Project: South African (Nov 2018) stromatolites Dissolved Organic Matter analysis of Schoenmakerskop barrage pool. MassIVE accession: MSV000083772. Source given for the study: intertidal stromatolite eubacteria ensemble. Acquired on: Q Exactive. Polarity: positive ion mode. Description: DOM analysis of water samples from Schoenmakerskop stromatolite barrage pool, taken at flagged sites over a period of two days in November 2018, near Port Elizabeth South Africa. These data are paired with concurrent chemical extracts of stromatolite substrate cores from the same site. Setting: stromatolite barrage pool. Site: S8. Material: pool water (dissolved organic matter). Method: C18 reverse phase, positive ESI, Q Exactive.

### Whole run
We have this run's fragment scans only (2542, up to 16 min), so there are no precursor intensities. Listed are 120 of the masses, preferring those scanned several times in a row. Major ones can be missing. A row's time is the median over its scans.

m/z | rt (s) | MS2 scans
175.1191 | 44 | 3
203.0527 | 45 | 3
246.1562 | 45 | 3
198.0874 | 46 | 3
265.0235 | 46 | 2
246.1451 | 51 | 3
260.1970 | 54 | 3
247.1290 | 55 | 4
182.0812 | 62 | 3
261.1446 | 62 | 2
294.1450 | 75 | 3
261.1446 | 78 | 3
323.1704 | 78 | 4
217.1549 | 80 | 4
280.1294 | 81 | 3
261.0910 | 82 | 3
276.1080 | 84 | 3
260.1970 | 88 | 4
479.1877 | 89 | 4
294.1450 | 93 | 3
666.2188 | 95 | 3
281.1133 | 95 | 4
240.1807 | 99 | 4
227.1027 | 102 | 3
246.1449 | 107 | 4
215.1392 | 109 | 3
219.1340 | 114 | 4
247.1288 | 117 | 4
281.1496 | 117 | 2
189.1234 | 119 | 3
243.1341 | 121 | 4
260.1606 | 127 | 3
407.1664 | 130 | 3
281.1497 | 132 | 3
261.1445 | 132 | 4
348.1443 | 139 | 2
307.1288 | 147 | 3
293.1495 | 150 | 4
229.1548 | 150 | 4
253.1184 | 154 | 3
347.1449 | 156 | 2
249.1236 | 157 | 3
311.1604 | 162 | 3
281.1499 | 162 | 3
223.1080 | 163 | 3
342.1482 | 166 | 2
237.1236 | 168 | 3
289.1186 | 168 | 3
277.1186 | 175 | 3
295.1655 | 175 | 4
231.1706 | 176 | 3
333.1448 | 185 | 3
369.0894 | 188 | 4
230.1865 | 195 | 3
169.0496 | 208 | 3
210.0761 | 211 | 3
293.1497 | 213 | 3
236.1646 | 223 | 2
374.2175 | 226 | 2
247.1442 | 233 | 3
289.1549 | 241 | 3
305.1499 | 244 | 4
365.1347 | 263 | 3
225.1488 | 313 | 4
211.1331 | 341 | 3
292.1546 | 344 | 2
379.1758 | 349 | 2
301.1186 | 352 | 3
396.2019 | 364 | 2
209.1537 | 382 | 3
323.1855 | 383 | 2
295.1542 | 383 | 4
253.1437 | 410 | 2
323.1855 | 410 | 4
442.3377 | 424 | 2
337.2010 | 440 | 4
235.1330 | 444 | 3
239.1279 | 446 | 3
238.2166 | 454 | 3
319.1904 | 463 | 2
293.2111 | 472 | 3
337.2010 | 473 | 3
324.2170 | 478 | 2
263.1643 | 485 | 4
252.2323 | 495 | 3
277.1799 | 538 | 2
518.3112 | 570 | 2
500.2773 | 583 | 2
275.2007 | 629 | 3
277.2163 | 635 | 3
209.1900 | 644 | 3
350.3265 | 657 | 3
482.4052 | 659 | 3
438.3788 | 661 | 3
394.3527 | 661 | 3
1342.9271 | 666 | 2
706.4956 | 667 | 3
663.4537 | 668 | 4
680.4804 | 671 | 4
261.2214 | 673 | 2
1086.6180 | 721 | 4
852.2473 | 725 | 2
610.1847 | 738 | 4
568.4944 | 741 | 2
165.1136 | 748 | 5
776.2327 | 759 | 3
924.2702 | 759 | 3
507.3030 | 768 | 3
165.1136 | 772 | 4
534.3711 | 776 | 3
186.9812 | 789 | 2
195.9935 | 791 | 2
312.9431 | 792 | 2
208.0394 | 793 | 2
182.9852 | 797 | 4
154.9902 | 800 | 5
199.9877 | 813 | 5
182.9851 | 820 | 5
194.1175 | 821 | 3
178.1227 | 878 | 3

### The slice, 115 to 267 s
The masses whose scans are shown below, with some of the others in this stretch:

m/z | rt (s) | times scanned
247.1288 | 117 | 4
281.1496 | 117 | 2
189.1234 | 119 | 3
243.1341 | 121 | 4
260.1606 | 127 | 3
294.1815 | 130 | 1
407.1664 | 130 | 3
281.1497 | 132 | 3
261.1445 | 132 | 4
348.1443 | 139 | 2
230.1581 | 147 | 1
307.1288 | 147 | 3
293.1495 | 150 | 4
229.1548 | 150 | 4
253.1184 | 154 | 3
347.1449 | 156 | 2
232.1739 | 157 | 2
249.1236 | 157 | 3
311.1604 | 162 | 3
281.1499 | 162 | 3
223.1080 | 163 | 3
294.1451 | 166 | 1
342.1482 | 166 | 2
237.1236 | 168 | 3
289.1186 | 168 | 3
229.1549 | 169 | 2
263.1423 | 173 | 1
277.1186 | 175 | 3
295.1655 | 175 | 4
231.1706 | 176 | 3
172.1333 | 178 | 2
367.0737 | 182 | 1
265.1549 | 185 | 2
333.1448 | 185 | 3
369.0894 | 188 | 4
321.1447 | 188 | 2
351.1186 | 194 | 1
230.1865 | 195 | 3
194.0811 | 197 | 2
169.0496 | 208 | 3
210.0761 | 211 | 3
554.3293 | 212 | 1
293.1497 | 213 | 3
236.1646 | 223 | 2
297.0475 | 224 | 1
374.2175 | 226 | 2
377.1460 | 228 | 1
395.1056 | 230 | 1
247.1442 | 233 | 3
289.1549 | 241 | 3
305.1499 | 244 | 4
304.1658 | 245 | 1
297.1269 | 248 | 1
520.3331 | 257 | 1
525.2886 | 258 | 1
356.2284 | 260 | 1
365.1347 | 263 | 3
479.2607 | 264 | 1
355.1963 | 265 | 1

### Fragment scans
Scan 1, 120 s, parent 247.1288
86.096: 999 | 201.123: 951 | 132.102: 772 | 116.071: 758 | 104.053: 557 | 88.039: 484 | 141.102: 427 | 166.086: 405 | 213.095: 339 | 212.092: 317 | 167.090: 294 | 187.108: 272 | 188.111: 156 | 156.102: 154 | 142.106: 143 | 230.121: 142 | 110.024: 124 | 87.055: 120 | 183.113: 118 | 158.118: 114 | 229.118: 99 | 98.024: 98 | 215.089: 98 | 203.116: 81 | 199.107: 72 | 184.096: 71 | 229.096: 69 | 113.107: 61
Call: [M+H]+ of C10H18N2O5; a weak lead is Asp-Ile, CCC(C)C(NC(=O)C(N)CC(=O)O)C(=O)O or something close to it. Estimated probability 0.60. Class: Carboxylic acids and derivatives.
Fragment ions: 229.118 C10H17N2O4+ (H2O lost) | 212.092 C10H14NO4+ (H2O + NH3 lost) | 201.123 C9H17N2O3+ (CH2O2 lost) | 199.107 C9H15N2O3+ (CH4O2 lost) | 187.108 C8H15N2O3+ (C2H4O2 lost) | 184.096 C9H14NO3+ (CH5NO2 lost) | 183.113 C9H15N2O2+ (CH2O2 + H2O lost) | 166.086 C9H12NO2+ | 158.118 C8H16NO2+ (C2H3NO3 lost) | 156.102 C8H14NO2+ (C2H5NO3 lost) | 141.102 C7H13N2O+ | 132.102 C6H14NO2+ | 116.071 C5H10NO2+ | 113.107 C6H13N2+ | 110.024 C5H4NO2+ | 98.024 C4H4NO2+ | 88.039 C3H6NO2+ | 87.055 C3H7N2O+ | 86.096 C5H12N+

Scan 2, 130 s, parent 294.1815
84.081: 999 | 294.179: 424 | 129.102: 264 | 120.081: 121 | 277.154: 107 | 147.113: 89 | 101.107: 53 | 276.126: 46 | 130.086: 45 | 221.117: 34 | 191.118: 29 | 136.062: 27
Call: [M+H]+ of C15H23N3O3; a weak lead is Lysylphenylalanine, NCCCCC(N)C(=O)NC(Cc1ccccc1)C(=O)O or something close to it. Estimated probability 0.57. Class: Carboxylic acids and derivatives.
Fragment ions: 294.179 precursor | 277.154 C15H21N2O3+ (NH3 lost) | 147.113 C6H15N2O2+ | 130.086 C6H12NO2+ | 129.102 C6H13N2O+ | 120.081 C8H10N+ | 101.107 C5H13N2+ | 84.081 C5H10N+

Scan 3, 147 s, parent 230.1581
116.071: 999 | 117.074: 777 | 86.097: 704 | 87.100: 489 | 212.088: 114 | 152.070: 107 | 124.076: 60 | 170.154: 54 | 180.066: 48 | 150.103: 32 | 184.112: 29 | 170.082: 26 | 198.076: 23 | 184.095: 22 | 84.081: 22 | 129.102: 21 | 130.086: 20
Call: [M+H]+ of C11H20N2O3; a weak lead is H-Ile-Pro-OH, CCC(C)C(N)C(=O)N1CCCC1C(=O)O or something close to it. Estimated probability 0.63. Class: Carboxylic acids and derivatives. What was isolated is the M+1 isotope of that ion.

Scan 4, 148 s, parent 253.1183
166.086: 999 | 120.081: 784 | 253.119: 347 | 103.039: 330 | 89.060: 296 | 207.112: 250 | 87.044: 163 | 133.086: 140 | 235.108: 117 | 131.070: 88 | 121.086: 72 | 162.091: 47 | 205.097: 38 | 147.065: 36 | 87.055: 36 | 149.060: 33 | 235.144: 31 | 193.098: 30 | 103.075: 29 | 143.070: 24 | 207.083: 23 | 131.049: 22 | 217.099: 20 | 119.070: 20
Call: Likely Ser-phe, NC(CO)C(=O)NC(Cc1ccccc1)C(=O)O or a close isomer (C12H16N2O4, [M+H]+). Estimated probability 0.87. Class: Carboxylic acids and derivatives.
Fragment ions: 253.119 precursor | 235.108 C12H15N2O3+ (H2O lost) | 207.112 C11H15N2O2+ (CH2O2 lost) | 166.086 C9H12NO2+ (C3H5NO2 lost) | 162.091 C10H12NO+ (C2H5NO3 lost) | 131.070 C6H11O3+ | 120.081 C8H10N+ | 103.039 C4H7O3+ | 89.060 C4H9O2+ | 87.044 C4H7O2+

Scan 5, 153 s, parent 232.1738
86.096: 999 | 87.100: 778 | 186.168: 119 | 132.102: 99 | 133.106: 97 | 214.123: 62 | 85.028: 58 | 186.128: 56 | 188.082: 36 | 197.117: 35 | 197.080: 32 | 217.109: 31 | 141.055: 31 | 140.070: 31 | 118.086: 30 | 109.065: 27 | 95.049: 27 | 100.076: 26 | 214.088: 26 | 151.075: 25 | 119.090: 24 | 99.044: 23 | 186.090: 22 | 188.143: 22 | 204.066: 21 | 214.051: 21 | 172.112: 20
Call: [M+H]+ of C11H22N2O3; a weak lead is H-Ile-Val-OH, CCC(C)C(N)C(=O)NC(C(=O)O)C(C)C or something close to it. Estimated probability 0.54. Class: Carboxylic acids and derivatives. What was isolated is the M+1 isotope of that ion.

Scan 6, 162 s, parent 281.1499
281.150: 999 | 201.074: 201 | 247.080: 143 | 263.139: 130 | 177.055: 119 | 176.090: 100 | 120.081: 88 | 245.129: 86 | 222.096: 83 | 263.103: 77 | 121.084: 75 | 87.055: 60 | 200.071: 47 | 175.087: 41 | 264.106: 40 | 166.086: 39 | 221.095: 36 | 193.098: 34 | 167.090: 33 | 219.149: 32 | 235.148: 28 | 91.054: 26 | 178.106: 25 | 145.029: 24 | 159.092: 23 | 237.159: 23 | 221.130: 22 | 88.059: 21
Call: C14H21N2O4+; most likely C14H20N2O4 as [M+H]+. No structure assigned.

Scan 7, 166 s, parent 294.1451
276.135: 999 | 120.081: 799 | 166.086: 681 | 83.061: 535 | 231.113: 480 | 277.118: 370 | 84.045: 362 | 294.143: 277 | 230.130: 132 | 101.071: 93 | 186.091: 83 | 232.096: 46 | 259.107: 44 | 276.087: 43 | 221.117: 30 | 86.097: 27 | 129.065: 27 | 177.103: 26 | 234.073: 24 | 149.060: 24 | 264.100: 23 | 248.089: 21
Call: [M+H]+ of C14H19N3O4; a weak lead is Gln-Phe, NC(=O)CCC(N)C(=O)NC(Cc1ccccc1)C(=O)O or something close to it. Estimated probability 0.68.
Fragment ions: 294.143 precursor | 277.118 C14H17N2O4+ (NH3 lost) | 276.135 C14H18N3O3+ (H2O lost) | 259.107 C14H15N2O3+ (H2O + NH3 lost) | 232.096 C13H14NO3+ (CH6N2O lost) | 231.113 C13H15N2O2+ (CH5NO2 lost) | 186.091 C12H12NO+ | 166.086 C9H12NO2+ | 120.081 C8H10N+ | 101.071 C4H9N2O+ | 84.045 C4H6NO+ | 83.061 C4H7N2+

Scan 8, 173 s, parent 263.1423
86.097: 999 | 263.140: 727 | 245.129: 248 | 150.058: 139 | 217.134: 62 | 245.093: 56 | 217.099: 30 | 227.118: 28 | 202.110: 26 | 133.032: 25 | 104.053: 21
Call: Ranked ion formulas (unconfirmed): C11H23N2O3S+ 0.85. If right, neutral C11H22N2O3S, [M+H]+. Under C11H23N2O3S+: fragment formulas: 150.058 C5H12NO2S+, 86.097 C5H12N+. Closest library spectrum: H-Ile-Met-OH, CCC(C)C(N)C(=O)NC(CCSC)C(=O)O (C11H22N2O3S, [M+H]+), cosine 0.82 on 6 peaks; too weak to name it.

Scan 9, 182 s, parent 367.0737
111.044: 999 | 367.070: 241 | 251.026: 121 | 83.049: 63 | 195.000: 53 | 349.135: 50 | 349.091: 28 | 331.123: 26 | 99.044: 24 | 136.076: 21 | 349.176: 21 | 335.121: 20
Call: Small ions: 111.044 C6H7O2+, 83.049 C5H7O+. Ranked ion formulas (unconfirmed): C10H15N4O11+ 0.10.

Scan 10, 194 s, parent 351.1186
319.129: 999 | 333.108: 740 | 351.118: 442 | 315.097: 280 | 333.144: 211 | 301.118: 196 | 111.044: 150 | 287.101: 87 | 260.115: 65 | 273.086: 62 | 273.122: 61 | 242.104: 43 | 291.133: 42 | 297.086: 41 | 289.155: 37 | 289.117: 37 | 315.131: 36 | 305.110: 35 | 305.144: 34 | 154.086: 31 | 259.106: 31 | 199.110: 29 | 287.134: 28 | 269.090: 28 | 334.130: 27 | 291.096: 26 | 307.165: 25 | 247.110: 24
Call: Ion formula C16H19N2O7+; adduct and structure open.

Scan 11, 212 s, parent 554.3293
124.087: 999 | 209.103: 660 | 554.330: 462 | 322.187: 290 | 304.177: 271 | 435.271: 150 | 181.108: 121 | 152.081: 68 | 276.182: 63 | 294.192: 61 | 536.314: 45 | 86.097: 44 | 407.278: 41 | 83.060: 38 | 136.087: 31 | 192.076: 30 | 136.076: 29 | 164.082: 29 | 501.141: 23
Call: C25H44N7O7+; most likely C25H43N7O7 as [M+H]+. No structure assigned. Estimated probability 0.77. Class: Polypeptides.
Fragment ions: 554.330 precursor | 435.271 C21H35N6O4+ | 322.187 C15H24N5O3+ | 304.177 C15H22N5O2+ | 276.182 C14H22N5O+ | 209.103 C9H13N4O2+ | 181.108 C8H13N4O+ | 152.081 C7H10N3O+ | 124.087 C6H10N3+ | 86.097 C5H12N+

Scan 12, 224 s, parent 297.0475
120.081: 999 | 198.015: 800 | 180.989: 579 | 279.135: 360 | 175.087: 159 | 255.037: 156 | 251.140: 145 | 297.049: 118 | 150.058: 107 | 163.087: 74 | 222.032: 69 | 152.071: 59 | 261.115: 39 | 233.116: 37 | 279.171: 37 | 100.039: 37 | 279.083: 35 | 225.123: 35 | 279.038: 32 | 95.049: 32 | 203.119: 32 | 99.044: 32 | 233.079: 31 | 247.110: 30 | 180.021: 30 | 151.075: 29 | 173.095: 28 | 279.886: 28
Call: C11H13N4O2S2+; most likely C11H12N4O2S2 as [M+H]+. No structure assigned. Estimated probability 0.82. Class: Carboxylic acids and derivatives. A better scan would help confirm this.
Possible structures for C11H12N4O2S2 [M+H]+ (probability): 0.12 CC(=O)NCC(=O)NCc1nc(-c2nccs2)cs1 (in silico) | 0.88 other
Fragment ions: 297.049 precursor | 255.037 C9H11N4OS2+ (C2H2O lost) | 222.032 C9H8N3O2S+ (C2H5NS lost) | 198.015 C7H8N3S2+ (C4H5NO2 lost) | 180.989 C7H5N2S2+ | 175.087 C10H11N2O+ | 163.087 C9H11N2O+ | 152.071 C8H10NO2+ | 120.081 C8H10N+

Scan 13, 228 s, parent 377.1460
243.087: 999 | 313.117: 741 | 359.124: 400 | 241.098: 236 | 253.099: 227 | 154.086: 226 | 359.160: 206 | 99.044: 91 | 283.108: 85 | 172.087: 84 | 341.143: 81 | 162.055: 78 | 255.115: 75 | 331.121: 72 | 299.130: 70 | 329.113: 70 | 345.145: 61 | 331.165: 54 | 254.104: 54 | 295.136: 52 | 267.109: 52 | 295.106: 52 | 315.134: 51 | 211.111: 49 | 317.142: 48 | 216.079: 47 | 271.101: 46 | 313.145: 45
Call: Small ions: 172.087 C10H10N3+, 154.086 C8H12NO2+, 99.044 C5H7O2+.

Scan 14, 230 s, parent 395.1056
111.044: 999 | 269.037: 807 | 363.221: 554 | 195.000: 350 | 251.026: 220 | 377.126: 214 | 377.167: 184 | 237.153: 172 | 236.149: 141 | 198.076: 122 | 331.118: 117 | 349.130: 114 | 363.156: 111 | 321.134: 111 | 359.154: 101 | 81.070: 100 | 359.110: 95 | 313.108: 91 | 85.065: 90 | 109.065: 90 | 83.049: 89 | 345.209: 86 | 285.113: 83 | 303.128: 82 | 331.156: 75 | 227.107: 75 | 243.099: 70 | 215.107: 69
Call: Small ions: 111.044 C6H7O2+, 109.065 C7H9O+, 85.065 C5H9O+, 83.049 C5H7O+, 81.070 C6H9+.

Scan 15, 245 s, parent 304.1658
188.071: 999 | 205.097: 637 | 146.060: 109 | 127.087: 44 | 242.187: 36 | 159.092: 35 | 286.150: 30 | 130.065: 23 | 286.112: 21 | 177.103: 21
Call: [M+H]+ of C16H21N3O3; a weak lead is Val-trp, CC(C)C(N)C(=O)NC(Cc1c[nH]c2ccccc12)C(=O)O or something close to it. Estimated probability 0.61. Class: Carboxylic acids and derivatives.
Fragment ions: 205.097 C11H13N2O2+ (C5H9NO lost) | 188.071 C11H10NO2+ | 146.060 C9H8NO+ | 127.087 C6H11N2O+

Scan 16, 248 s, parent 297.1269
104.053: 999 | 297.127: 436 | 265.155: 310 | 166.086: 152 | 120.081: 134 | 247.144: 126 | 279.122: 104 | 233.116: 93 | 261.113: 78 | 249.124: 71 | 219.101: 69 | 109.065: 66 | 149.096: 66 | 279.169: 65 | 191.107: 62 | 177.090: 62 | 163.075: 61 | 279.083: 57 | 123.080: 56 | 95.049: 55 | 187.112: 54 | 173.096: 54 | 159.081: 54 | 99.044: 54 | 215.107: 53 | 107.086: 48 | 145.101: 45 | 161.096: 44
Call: Likely H-Met-Phe-OH, CSCCC(N)C(=O)NC(Cc1ccccc1)C(=O)O or a close isomer (C14H20N2O3S, [M+H]+). Estimated probability 0.83.
Possible structures for C14H20N2O3S [M+H]+ (probability): 0.33 H-Met-Phe-OH, CSCCC(N)C(=O)NC(Cc1ccccc1)C(=O)O | 0.67 other
Fragment ions: 297.127 precursor | 265.155 C14H21N2O3+ (S lost) | 249.124 C13H17N2O3+ (CH4S lost) | 247.144 C14H19N2O2+ (H2OS lost) | 233.116 C14H17O3+ (H4N2S lost) | 219.101 C13H15O3+ (CH6N2S lost) | 215.107 C14H15O2+ | 191.107 C12H15O2+ | 187.112 C13H15O+ | 177.090 C11H13O2+ | 173.096 C12H13O+ | 166.086 C9H12NO2+ | 163.075 C10H11O2+ | 161.096 C11H13O+ | 159.081 C11H11O+ | 149.096 C10H13O+ | 145.101 C11H13+ | 123.080 C8H11O+ | 120.081 C8H10N+ | 109.065 C7H9O+ | 107.086 C8H11+ | 104.053 C4H10NS+ | 99.044 C5H7O2+ | 95.049 C6H7O+

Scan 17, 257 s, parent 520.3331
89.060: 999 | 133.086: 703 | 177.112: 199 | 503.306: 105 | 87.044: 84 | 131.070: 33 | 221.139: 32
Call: Level 2: undecaethylene glycol | C22H46O12 | [M+NH4]+ | OCCOCCOCCOCCOCCOCCOCCOCCOCCOCCOCCO Regioisomers cannot be ruled out by MS2. Class: Organic oxygen compounds / Organooxygen compounds.
Fragment ions: 503.306 C22H47O12+ (NH3 lost) | 221.139 C10H21O5+ | 177.112 C8H17O4+ | 131.070 C6H11O3+ | 89.060 C4H9O2+ | 87.044 C4H7O2+

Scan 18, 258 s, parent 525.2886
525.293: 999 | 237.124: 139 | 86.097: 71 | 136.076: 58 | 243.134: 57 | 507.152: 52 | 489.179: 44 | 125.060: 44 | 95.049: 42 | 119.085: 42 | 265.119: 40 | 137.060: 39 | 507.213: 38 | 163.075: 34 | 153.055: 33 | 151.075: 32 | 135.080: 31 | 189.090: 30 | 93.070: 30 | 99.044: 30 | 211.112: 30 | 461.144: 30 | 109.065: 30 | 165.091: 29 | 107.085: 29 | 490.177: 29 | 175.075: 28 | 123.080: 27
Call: Appears at about the same time as scan 17, and the two masses fit one molecule, C22H46O12, as [M+NH4]+ there and [M+Na]+ here. From this scan alone: Small ions: 153.055 C8H9O3+, 137.060 C8H9O2+, 136.076 C8H10NO+, 135.080 C9H11O+, 125.060 C7H9O2+, 123.080 C8H11O+, 119.085 C9H11+, 109.065 C7H9O+, 107.085 C8H11+, 99.044 C5H7O2+, 95.049 C6H7O+, 93.070 C7H9+, 86.097 C5H12N+.

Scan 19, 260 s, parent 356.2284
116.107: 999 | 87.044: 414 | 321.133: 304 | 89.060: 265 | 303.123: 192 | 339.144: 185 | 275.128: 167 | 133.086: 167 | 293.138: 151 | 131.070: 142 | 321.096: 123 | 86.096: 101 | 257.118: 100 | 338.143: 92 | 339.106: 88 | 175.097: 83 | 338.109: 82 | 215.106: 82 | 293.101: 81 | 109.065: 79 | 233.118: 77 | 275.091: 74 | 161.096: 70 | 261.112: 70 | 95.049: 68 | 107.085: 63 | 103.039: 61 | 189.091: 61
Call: Ion formula C15H34NO8+; adduct and structure open. A better scan would help confirm this. Estimated probability 0.95.
Fragment ions: 189.091 C12H13O2+ | 175.097 C8H15O4+ | 161.096 C11H13O+ | 131.070 C6H11O3+ | 109.065 C7H9O+ | 107.085 C8H11+ | 103.039 C4H7O3+ | 95.049 C6H7O+ | 89.060 C4H9O2+ | 87.044 C4H7O2+

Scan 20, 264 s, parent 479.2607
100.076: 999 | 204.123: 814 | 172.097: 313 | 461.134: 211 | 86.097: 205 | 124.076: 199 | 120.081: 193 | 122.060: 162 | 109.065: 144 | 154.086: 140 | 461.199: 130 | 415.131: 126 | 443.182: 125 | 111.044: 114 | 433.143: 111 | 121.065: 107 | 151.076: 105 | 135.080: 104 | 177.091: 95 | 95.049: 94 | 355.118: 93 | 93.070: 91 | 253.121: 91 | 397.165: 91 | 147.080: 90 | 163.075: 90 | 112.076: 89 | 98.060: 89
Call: Small ions: 172.097 C8H14NO3+, 154.086 C8H12NO2+, 151.076 C9H11O2+, 135.080 C9H11O+, 124.076 C7H10NO+, 122.060 C7H8NO+, 121.065 C8H9O+, 120.081 C8H10N+, 112.076 C6H10NO+, 111.044 C6H7O2+, 109.065 C7H9O+, 100.076 C5H10NO+, 98.060 C5H8NO+, 95.049 C6H7O+, 93.070 C7H9+, 86.097 C5H12N+. Ranked ion formulas (unconfirmed): C21H39N2O10+ 0.09.

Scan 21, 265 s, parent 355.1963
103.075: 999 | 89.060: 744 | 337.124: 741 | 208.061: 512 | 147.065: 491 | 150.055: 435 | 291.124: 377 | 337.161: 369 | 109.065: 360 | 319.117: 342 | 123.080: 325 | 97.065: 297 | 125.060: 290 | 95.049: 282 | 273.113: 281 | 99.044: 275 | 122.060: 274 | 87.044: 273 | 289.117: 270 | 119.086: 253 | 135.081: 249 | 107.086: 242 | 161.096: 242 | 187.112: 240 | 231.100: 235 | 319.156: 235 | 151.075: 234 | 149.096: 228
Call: Ion formula probably C15H31O9+. Another ion of the same compound would help confirm this. Estimated probability 0.73.
Fragment ions: 187.112 C13H15O+ | 161.096 C11H13O+ | 151.075 C9H11O2+ | 149.096 C10H13O+ | 147.065 C6H11O4+ | 135.081 C9H11O+ | 125.060 C7H9O2+ | 123.080 C8H11O+ | 119.086 C9H11+ | 109.065 C7H9O+ | 107.086 C8H11+ | 103.075 C5H11O2+ | 99.044 C5H7O2+ | 97.065 C6H9O+ | 95.049 C6H7O+ | 89.060 C4H9O2+ | 87.044 C4H7O2+

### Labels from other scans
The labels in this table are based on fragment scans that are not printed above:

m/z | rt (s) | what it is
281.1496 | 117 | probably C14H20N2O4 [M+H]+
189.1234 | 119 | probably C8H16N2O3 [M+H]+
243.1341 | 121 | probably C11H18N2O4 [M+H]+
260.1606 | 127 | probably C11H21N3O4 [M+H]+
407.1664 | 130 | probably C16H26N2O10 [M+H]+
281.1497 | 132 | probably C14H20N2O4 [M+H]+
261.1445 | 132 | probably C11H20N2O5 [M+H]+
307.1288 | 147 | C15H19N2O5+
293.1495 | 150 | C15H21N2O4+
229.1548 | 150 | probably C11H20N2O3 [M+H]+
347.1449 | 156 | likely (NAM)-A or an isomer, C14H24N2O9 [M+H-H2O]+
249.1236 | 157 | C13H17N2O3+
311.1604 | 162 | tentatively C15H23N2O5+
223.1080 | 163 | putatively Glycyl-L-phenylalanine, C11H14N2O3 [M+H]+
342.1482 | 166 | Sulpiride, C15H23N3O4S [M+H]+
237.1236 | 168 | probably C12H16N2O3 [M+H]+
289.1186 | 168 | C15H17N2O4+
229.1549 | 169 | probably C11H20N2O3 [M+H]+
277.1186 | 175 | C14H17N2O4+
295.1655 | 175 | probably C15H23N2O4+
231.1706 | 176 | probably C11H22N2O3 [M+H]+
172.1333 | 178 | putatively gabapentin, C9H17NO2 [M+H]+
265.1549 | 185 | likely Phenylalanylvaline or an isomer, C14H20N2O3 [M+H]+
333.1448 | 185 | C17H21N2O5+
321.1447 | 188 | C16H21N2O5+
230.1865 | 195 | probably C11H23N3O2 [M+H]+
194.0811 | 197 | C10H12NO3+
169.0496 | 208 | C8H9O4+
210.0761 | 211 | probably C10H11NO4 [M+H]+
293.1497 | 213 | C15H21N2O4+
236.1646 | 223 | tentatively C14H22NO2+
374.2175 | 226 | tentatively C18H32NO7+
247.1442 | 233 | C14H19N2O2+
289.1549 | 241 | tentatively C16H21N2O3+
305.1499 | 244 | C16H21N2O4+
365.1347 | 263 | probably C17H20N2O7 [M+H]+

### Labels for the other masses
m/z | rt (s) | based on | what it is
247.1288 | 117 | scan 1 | tentatively Asp-Ile or an isomer, C10H18N2O5 [M+H]+
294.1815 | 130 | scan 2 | tentatively Lysylphenylalanine or an isomer, C15H23N3O3 [M+H]+
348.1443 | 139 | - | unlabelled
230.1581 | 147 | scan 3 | perhaps an isotope peak of C11H21N2O3+
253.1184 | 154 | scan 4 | likely Ser-phe or an isomer, C12H16N2O4 [M+H]+
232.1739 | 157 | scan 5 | perhaps an isotope peak of C11H23N2O3+
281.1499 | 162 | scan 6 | probably C14H20N2O4 [M+H]+
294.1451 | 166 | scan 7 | tentatively Gln-Phe or an isomer, C14H19N3O4 [M+H]+
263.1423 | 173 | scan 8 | unlabelled
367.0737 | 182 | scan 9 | unlabelled
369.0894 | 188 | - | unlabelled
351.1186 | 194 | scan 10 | probably C16H19N2O7+
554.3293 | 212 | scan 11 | probably C25H43N7O7 [M+H]+
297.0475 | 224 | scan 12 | probably C11H12N4O2S2 [M+H]+
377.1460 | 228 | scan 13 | unlabelled
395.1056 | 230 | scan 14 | unlabelled
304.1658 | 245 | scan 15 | tentatively Val-trp or an isomer, C16H21N3O3 [M+H]+
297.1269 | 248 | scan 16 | likely H-Met-Phe-OH or an isomer, C14H20N2O3S [M+H]+
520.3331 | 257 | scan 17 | putatively undecaethylene glycol, C22H46O12 [M+NH4]+, usually a lab contaminant
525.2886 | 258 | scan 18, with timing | probably [M+Na]+ of the molecule that gives 520.3331 (putatively undecaethylene glycol), usually a lab contaminant
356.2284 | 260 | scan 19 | probably C15H34NO8+
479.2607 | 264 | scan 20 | unlabelled
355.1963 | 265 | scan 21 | tentatively C15H31O9+

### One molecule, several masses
- At 257 s, 2 masses probably come from one molecule, putatively undecaethylene glycol (C22H46O12), usually a lab contaminant: 520.3331 [M+NH4]+ and 525.2886 [M+Na]+.